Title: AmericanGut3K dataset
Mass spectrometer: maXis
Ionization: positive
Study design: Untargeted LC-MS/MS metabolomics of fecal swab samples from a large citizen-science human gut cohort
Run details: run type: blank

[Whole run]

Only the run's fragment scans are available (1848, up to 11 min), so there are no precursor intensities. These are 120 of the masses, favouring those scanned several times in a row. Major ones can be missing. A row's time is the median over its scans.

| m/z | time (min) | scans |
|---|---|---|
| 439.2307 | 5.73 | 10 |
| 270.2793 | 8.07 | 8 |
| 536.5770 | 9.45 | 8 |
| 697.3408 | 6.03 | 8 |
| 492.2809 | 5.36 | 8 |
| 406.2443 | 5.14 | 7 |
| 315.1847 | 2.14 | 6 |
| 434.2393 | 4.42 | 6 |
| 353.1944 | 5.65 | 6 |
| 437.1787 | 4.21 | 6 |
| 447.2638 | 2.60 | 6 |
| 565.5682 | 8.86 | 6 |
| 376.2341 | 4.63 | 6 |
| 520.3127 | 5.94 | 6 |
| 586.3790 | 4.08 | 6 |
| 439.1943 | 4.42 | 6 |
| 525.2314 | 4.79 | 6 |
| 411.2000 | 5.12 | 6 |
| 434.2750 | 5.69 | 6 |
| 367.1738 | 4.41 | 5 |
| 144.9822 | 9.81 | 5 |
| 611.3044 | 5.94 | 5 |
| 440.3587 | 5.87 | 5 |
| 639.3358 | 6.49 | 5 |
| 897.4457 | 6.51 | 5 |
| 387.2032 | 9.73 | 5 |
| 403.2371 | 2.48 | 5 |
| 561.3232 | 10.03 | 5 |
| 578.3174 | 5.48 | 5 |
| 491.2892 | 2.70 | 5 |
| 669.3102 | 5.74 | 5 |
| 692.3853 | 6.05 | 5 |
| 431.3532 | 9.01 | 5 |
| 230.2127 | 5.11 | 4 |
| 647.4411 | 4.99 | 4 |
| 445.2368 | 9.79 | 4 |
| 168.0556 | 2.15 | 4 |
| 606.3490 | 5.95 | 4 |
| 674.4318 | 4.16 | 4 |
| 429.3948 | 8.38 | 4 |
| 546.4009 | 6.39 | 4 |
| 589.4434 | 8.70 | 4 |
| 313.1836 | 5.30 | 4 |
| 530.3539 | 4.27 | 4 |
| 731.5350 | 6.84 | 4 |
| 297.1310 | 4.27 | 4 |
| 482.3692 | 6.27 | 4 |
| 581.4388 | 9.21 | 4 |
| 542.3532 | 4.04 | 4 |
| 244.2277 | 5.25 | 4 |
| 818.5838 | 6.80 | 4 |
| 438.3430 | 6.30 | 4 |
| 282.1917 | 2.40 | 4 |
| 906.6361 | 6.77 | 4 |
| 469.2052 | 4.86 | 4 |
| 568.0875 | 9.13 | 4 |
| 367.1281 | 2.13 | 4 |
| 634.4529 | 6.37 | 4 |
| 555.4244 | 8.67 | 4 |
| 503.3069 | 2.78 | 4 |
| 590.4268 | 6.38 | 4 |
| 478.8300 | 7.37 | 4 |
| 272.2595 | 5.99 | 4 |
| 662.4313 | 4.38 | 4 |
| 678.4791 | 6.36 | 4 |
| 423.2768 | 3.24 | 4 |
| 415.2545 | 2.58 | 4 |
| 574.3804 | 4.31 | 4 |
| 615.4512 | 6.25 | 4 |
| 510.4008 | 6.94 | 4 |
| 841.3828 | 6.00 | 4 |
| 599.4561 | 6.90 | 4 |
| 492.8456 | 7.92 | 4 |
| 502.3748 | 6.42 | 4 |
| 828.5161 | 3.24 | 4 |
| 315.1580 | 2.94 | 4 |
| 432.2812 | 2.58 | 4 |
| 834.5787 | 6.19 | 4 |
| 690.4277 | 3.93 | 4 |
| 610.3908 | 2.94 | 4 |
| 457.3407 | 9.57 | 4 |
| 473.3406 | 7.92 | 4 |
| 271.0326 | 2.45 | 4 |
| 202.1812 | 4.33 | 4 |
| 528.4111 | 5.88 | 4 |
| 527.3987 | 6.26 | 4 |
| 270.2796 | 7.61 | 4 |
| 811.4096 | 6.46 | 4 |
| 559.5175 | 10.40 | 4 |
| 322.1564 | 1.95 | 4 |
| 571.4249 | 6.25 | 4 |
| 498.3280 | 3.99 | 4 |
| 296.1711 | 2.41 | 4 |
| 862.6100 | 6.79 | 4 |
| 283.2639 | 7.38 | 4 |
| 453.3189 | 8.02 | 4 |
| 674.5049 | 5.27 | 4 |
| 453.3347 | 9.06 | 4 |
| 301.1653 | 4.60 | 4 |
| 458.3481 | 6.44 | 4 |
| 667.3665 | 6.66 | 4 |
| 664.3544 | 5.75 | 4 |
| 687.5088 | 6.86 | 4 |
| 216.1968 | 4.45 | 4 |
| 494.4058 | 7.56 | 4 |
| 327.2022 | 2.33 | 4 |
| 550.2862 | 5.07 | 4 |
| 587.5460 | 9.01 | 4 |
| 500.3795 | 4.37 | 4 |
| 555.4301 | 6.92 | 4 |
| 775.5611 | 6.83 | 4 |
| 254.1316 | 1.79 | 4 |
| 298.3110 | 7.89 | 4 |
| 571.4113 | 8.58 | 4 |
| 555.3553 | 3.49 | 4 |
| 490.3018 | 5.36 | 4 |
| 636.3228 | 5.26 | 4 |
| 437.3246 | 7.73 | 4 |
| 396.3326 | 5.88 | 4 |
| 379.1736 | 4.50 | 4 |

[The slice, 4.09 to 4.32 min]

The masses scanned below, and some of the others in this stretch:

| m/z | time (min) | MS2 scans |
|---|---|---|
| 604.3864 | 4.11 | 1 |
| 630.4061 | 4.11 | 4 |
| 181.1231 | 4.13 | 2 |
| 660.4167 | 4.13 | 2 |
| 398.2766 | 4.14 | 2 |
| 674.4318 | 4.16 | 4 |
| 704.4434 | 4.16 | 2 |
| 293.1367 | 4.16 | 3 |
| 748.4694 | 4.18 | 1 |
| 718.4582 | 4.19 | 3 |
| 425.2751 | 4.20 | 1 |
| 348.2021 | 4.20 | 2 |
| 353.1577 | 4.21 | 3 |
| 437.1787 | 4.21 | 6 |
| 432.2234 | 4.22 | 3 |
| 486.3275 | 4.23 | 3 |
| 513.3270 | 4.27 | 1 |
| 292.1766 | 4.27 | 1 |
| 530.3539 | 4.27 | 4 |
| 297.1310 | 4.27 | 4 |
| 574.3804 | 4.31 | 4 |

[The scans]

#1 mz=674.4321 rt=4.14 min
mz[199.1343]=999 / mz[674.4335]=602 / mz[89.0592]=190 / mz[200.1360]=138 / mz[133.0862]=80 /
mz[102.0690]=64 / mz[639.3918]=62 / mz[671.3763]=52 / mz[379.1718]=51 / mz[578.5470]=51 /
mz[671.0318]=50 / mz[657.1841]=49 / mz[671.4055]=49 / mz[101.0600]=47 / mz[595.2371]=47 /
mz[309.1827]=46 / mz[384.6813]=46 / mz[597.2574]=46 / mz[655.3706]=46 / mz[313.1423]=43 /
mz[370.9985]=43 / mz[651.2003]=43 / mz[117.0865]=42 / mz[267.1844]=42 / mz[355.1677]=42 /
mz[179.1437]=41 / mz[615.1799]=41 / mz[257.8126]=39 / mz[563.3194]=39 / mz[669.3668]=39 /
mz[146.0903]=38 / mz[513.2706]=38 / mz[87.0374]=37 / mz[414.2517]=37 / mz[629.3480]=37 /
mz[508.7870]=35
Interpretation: Tentative composition C31H64NO14+. This scan alone may not settle the call. (p = 0.80).
Assigned peaks:
- m/z 674.4335 C31H64NO14+ (precursor)
- m/z 639.3918 C31H59O13+
- m/z 355.1677 C25H23O2+
- m/z 313.1423 C19H21O4+
- m/z 309.1827 C21H25O2+
- m/z 199.1343 C14H17N+•
- m/z 179.1437 C12H19O+
- m/z 101.0600 C5H9O2+
- m/z 89.0592 C4H9O2+

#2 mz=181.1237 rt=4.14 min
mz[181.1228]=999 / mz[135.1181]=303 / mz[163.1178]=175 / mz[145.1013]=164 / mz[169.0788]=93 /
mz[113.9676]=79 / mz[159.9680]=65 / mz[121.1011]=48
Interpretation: Likely formula C11H16O2 ([M+H]+, ion C11H17O2+).

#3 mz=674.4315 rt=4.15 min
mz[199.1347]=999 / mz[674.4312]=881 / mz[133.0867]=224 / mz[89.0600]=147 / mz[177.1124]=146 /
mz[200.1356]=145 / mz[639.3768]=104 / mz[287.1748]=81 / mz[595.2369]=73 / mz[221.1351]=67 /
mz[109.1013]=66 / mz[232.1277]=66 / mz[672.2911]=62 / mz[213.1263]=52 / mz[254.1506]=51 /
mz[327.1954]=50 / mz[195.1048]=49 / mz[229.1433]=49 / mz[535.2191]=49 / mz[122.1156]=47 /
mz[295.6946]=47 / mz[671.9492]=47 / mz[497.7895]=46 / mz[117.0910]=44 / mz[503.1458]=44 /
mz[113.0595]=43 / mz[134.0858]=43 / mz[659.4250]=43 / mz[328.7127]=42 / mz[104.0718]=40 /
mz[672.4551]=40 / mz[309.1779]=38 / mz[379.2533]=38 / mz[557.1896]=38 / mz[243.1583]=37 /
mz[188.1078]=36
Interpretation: Tentative composition C31H64NO14+. This scan alone may not settle the call. (p = 0.80).
Assigned peaks:
- m/z 674.4312 C31H64NO14+ (precursor)
- m/z 327.1954 C21H27O3+
- m/z 229.1433 C12H21O4+
- m/z 213.1263 C15H17O+
- m/z 199.1347 C14H17N+•
- m/z 117.0910 C6H13O2+
- m/z 113.0595 C6H9O2+
- m/z 109.1013 C8H13+
- m/z 89.0600 C4H9O2+

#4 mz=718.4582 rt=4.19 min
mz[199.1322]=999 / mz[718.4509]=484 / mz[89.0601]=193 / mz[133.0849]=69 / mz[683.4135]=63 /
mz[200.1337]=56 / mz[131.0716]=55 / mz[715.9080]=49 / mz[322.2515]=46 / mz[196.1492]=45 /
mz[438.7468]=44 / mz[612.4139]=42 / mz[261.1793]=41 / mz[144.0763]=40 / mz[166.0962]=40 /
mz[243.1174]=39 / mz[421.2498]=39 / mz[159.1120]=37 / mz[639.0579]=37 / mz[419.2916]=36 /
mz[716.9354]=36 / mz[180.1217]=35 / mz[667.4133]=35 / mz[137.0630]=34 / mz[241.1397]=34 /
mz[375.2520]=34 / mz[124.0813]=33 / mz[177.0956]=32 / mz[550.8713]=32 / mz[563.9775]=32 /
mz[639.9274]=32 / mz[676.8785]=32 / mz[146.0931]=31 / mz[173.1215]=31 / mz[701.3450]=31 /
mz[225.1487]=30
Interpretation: Tentative composition C33H68NO15+. This scan alone may not settle the call. (p = 0.81).
Assigned peaks:
- m/z 718.4509 C33H68NO15+ (precursor)
- m/z 322.2515 C23H32N+
- m/z 199.1322 C11H19O3+
- m/z 89.0601 C4H9O2+

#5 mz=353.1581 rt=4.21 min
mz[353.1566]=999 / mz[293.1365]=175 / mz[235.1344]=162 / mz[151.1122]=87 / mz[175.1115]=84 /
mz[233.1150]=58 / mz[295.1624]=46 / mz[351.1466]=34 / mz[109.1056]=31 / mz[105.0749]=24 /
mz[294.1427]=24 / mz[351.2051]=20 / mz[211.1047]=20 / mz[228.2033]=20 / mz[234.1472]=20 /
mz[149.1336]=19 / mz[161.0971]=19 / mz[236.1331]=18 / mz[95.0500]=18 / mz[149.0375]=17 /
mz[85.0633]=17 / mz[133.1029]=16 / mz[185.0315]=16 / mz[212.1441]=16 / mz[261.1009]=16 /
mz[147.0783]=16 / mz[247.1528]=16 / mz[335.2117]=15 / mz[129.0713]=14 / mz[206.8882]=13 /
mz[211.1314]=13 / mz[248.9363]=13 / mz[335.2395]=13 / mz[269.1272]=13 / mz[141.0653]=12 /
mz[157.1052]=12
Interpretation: Composition C16H26NaO7+; not identified further. This scan alone may not settle the call.

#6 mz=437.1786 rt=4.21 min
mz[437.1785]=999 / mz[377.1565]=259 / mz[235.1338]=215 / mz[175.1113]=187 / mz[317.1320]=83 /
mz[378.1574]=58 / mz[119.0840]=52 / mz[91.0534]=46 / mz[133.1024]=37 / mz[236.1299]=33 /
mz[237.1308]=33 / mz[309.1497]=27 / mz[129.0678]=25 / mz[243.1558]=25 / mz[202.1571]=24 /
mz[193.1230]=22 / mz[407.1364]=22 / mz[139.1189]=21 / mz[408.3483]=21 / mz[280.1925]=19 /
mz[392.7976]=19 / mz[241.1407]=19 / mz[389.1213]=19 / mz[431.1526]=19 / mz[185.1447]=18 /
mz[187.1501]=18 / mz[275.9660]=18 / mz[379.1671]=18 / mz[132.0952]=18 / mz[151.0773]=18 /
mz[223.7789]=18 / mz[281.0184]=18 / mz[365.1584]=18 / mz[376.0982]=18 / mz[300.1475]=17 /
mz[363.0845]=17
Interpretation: Tentative composition C20H30NaO9+. (p = 0.81).
Assigned peaks:
- m/z 437.1785 C20H30NaO9+ (precursor)
- m/z 377.1565 C18H26NaO7+
- m/z 243.1558 C11H24NaO4+
- m/z 241.1407 C11H22NaO4+
- m/z 235.1338 C14H19O3+
- m/z 193.1230 C12H17O2+
- m/z 175.1113 C12H15O+
- m/z 91.0534 C7H7+

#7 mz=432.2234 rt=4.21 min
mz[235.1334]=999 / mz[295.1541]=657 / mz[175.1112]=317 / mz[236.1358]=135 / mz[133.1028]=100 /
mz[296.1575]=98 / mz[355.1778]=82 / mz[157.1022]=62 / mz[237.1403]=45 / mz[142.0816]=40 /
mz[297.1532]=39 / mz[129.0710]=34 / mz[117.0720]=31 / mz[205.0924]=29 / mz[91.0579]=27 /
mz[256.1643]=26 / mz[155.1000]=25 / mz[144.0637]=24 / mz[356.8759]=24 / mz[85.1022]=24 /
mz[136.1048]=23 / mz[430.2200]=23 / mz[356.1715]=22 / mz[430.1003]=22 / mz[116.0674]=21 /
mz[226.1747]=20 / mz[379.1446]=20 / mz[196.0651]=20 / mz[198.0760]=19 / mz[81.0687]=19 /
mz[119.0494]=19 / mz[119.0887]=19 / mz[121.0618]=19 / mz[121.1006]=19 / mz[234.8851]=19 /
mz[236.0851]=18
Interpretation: Tentative composition C20H34NO9+. This scan alone may not settle the call. (p = 0.80).
Assigned peaks:
- m/z 295.1541 C16H23O5+
- m/z 235.1334 C14H19O3+
- m/z 175.1112 C12H15O+

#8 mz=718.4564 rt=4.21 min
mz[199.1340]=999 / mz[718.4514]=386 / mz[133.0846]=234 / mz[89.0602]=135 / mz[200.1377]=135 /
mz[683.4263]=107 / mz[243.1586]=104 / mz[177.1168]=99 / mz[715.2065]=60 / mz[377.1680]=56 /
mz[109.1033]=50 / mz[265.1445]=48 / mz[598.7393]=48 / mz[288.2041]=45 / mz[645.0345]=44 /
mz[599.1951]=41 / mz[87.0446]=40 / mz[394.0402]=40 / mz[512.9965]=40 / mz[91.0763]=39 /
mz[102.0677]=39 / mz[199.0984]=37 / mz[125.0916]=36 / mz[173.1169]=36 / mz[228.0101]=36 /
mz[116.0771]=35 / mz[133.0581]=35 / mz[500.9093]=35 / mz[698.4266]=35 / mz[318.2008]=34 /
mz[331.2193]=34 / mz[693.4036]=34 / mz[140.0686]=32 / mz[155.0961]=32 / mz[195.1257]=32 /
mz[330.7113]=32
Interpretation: Tentative composition C33H68NO15+. (p = 0.83).
Assigned peaks:
- m/z 718.4514 C33H68NO15+ (precursor)
- m/z 265.1445 C15H21O4+
- m/z 243.1586 C13H23O4+
- m/z 199.1340 C14H17N+•
- m/z 89.0602 C4H9O2+

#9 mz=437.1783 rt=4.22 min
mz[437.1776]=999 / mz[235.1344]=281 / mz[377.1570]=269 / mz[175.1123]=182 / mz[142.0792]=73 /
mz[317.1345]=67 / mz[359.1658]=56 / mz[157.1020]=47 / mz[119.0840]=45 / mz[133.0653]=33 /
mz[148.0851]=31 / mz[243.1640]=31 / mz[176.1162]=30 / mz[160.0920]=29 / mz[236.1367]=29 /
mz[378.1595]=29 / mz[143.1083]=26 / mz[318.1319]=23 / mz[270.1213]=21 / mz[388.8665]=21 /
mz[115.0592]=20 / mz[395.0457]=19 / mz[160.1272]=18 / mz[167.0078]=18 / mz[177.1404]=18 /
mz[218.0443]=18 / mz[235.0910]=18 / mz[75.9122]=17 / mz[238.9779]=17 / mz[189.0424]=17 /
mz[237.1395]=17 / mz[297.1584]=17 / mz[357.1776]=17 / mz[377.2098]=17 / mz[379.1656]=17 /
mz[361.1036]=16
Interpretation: Tentative composition C20H30NaO9+.

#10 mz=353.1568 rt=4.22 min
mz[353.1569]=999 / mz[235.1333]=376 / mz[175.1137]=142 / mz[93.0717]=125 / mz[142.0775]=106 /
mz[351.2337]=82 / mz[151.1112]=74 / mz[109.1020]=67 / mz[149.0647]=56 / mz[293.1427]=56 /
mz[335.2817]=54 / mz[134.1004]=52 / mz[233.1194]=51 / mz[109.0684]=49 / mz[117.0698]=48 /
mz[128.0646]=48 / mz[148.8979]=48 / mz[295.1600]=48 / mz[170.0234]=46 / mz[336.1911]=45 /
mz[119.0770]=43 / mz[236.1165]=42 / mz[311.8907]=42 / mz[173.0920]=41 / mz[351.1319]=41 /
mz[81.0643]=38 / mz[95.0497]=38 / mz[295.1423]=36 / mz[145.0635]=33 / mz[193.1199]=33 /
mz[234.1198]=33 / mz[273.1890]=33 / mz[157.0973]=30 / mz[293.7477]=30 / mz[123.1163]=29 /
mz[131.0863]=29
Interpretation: Composition C16H26NaO7+; not identified further. This scan alone may not settle the call.

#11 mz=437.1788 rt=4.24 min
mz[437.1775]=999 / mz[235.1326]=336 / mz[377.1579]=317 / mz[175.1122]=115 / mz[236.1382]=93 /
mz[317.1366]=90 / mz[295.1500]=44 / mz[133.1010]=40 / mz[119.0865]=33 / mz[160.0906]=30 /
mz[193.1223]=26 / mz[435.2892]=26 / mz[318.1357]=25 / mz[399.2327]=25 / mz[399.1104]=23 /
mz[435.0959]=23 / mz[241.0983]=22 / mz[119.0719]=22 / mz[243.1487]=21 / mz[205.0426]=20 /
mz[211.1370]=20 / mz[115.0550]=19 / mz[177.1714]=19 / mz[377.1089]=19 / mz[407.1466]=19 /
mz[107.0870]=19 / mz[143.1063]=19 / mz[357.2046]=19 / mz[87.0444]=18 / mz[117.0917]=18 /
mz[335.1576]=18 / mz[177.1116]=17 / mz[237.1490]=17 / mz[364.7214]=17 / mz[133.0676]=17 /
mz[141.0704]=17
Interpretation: Tentative composition C20H30NaO9+. (p = 0.78).
Assigned peaks:
- m/z 437.1775 C20H30NaO9+ (precursor)
- m/z 295.1500 C14H24NaO5+
- m/z 237.1490 C14H21O3+
- m/z 235.1326 C14H19O3+
- m/z 193.1223 C12H17O2+
- m/z 175.1122 C12H15O+
- m/z 143.1063 C8H15O2+
- m/z 141.0704 C11H9+
- m/z 117.0917 C6H13O2+
- m/z 87.0444 C4H7O2+

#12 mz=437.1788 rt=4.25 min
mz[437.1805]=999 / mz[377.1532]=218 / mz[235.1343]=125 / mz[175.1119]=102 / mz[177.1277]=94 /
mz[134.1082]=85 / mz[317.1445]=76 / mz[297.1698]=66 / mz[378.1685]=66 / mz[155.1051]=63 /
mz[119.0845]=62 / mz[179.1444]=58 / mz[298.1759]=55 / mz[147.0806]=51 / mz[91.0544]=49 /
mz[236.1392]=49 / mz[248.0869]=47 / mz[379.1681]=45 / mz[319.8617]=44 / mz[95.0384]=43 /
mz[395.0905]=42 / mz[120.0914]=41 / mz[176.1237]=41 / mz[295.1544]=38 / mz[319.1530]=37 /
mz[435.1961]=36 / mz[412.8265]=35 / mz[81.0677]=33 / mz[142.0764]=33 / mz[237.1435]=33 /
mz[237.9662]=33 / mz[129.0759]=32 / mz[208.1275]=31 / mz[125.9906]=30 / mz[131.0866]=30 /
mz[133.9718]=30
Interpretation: Tentative composition C20H30NaO9+.

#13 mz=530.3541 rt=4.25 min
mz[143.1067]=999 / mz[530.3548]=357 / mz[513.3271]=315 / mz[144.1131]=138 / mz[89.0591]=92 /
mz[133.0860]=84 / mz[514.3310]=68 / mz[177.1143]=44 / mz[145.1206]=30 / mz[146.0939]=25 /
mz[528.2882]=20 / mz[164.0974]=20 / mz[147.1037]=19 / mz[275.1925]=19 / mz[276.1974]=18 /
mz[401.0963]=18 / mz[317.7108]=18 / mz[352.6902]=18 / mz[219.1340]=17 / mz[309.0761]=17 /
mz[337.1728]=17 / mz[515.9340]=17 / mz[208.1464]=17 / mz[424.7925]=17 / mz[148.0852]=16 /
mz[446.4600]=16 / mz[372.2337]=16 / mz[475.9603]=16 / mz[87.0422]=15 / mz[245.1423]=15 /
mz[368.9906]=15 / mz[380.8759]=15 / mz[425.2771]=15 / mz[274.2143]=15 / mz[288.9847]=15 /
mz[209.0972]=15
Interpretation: [M+NH4]+ of C24H48O11; best candidate, uncertain: CCCCCC(=O)OCCOCCOCCOCCOCCOCCOCCOCCOCCO. (p = 0.70). Class: Fatty Acyls.
Structure candidates for C24H48O11 [M+NH4]+, most likely first:
- CCCCCC(=O)OCCOCCOCCOCCOCCOCCOCCOCCOCCO, p=70%
- not listed, p=30%
Assigned peaks:
- m/z 530.3548 C24H52NO11+ (precursor)
- m/z 513.3271 C24H49O11+
- m/z 143.1067 C8H15O2+
- m/z 89.0591 C4H9O2+

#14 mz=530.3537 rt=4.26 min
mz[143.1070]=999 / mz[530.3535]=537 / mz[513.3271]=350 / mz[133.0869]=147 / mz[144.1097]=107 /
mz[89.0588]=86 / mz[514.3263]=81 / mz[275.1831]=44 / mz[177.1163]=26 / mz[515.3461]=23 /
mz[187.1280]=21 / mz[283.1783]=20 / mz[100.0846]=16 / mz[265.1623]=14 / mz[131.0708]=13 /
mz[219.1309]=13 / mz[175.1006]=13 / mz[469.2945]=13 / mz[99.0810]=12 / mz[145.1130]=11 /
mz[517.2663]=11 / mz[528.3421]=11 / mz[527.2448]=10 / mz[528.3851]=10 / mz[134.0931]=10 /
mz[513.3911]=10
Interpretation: [M+NH4]+ of C24H48O11, probably CCCCCC(=O)OCCOCCOCCOCCOCCOCCOCCOCCOCCO. (p = 0.72).
Structure candidates for C24H48O11 [M+NH4]+, most likely first:
- CCCCCC(=O)OCCOCCOCCOCCOCCOCCOCCOCCOCCO, p=72%
- not listed, p=28%
Assigned peaks:
- m/z 530.3535 C24H52NO11+ (precursor)
- m/z 513.3271 C24H49O11+
- m/z 275.1831 C14H27O5+ from *CCOCCOCCOCCOC(=O)CCCCC
- m/z 143.1070 C8H15O2+ from *CCOC(=O)CCCCC
- m/z 89.0588 C4H9O2+ from *CCOCCO

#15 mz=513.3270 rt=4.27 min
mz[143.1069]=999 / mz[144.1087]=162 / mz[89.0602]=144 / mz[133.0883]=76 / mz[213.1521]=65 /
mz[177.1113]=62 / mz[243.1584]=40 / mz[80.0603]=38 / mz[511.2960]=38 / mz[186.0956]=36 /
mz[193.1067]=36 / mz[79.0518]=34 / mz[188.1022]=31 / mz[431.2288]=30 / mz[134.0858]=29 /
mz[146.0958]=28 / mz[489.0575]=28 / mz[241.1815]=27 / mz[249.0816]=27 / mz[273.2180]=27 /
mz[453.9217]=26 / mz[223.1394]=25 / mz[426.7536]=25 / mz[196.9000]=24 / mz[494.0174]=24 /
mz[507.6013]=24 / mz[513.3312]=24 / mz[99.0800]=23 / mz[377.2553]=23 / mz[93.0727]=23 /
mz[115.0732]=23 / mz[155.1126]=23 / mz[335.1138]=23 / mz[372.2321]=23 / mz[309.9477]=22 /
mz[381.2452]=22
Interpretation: Comes out with scan 14, and the two masses fit one molecule, C24H48O11, as [M+NH4]+ there and [M+H]+ here. [M+H]+ of C24H48O11; best candidate, uncertain: CCCCCC(=O)OCCOCCOCCOCCOCCOCCOCCOCCOCCO. This scan alone may not settle the call. (p = 0.58).
Structure candidates for C24H48O11 [M+H]+, most likely first:
- CCCCCC(=O)OCCOCCOCCOCCOCCOCCOCCOCCOCCO, p=58%
- not listed, p=42%
Assigned peaks:
- m/z 513.3312 C24H49O11+ (precursor)
- m/z 143.1069 C8H15O2+
- m/z 89.0602 C4H9O2+

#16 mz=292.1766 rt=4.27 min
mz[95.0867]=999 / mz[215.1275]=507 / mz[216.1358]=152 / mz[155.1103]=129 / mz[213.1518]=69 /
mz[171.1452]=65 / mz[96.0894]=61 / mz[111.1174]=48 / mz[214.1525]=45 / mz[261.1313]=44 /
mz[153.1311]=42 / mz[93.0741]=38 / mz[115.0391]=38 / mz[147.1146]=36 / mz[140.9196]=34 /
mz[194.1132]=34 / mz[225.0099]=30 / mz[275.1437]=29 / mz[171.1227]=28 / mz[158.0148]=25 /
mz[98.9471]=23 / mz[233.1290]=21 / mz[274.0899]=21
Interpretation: Composition C13H26NO6+; not identified further. This scan alone may not settle the call.

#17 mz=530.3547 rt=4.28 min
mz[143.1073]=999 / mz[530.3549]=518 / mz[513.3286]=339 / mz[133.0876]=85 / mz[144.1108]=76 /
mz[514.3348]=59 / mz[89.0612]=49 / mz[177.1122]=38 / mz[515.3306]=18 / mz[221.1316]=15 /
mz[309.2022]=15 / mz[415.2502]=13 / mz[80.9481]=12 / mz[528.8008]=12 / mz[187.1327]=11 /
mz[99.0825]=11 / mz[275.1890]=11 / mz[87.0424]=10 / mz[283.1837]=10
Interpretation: [M+NH4]+ of C24H48O11, probably CCCCCC(=O)OCCOCCOCCOCCOCCOCCOCCOCCOCCO. (p = 0.72).
Structure candidates for C24H48O11 [M+NH4]+, most likely first:
- CCCCCC(=O)OCCOCCOCCOCCOCCOCCOCCOCCOCCO, p=72%
- not listed, p=28%
Assigned peaks:
- m/z 530.3549 C24H52NO11+ (precursor)
- m/z 513.3286 C24H49O11+
- m/z 143.1073 C8H15O2+ from *CCOC(=O)CCCCC

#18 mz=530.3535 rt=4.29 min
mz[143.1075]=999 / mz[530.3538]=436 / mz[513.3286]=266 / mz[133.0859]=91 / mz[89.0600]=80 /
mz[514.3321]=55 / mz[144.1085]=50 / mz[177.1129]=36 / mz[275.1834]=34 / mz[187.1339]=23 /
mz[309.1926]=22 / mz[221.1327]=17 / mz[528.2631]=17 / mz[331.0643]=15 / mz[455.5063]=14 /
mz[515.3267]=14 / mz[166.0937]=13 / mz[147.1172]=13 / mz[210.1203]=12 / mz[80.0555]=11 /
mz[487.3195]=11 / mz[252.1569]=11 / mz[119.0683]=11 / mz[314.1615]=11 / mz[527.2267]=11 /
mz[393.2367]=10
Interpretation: Composition C24H52NO11+; not identified further. This scan alone may not settle the call.

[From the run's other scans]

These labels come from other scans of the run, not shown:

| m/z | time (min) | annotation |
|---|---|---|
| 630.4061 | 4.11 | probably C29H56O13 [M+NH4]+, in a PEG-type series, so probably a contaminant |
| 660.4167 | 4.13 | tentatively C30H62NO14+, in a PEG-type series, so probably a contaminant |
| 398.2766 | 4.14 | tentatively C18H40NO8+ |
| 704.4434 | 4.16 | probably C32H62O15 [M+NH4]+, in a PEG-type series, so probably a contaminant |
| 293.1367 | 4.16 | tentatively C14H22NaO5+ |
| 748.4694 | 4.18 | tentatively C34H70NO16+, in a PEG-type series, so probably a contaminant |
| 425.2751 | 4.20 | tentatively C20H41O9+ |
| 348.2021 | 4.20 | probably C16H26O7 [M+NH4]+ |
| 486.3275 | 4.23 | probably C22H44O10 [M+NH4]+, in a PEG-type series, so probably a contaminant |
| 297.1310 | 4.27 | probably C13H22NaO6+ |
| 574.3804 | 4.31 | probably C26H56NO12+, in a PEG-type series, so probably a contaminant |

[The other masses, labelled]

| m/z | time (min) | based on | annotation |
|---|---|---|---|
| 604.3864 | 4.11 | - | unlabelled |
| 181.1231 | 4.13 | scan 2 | probably C11H16O2 [M+H]+ |
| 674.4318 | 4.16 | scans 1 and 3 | tentatively C31H64NO14+, in a PEG-type series, so probably a contaminant |
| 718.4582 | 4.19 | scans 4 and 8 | tentatively C33H68NO15+, in a PEG-type series, so probably a contaminant |
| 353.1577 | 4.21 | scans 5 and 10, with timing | probably [M+Na]+ of the molecule that gives 348.2021 (C16H26O7) |
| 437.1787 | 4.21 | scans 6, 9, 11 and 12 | tentatively C20H30NaO9+ |
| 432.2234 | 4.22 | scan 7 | tentatively C20H34NO9+ |
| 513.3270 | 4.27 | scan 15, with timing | probably [M+H]+ of the molecule that gives 530.3539 (likely CCCCCC(=O)OCCOCCOCCOCCOCCOCCOCCOCCOCCO), usually a lab contaminant |
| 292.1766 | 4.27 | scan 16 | probably C13H26NO6+ |
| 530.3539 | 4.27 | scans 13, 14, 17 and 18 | likely CCCCCC(=O)OCCOCCOCCOCCOCCOCCOCCOCCOCCO, C24H48O11 [M+NH4]+, usually a lab contaminant |

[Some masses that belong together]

- At 4.20 min, 2 masses probably come from one molecule, C16H26O7: 348.2021 [M+NH4]+ and 353.1577 [M+Na]+.
- At 4.27 min, 2 masses probably come from one molecule, likely CCCCCC(=O)OCCOCCOCCOCCOCCOCCOCCOCCOCCO (C24H48O11), usually a lab contaminant: 530.3539 [M+NH4]+ and 513.3270 [M+H]+.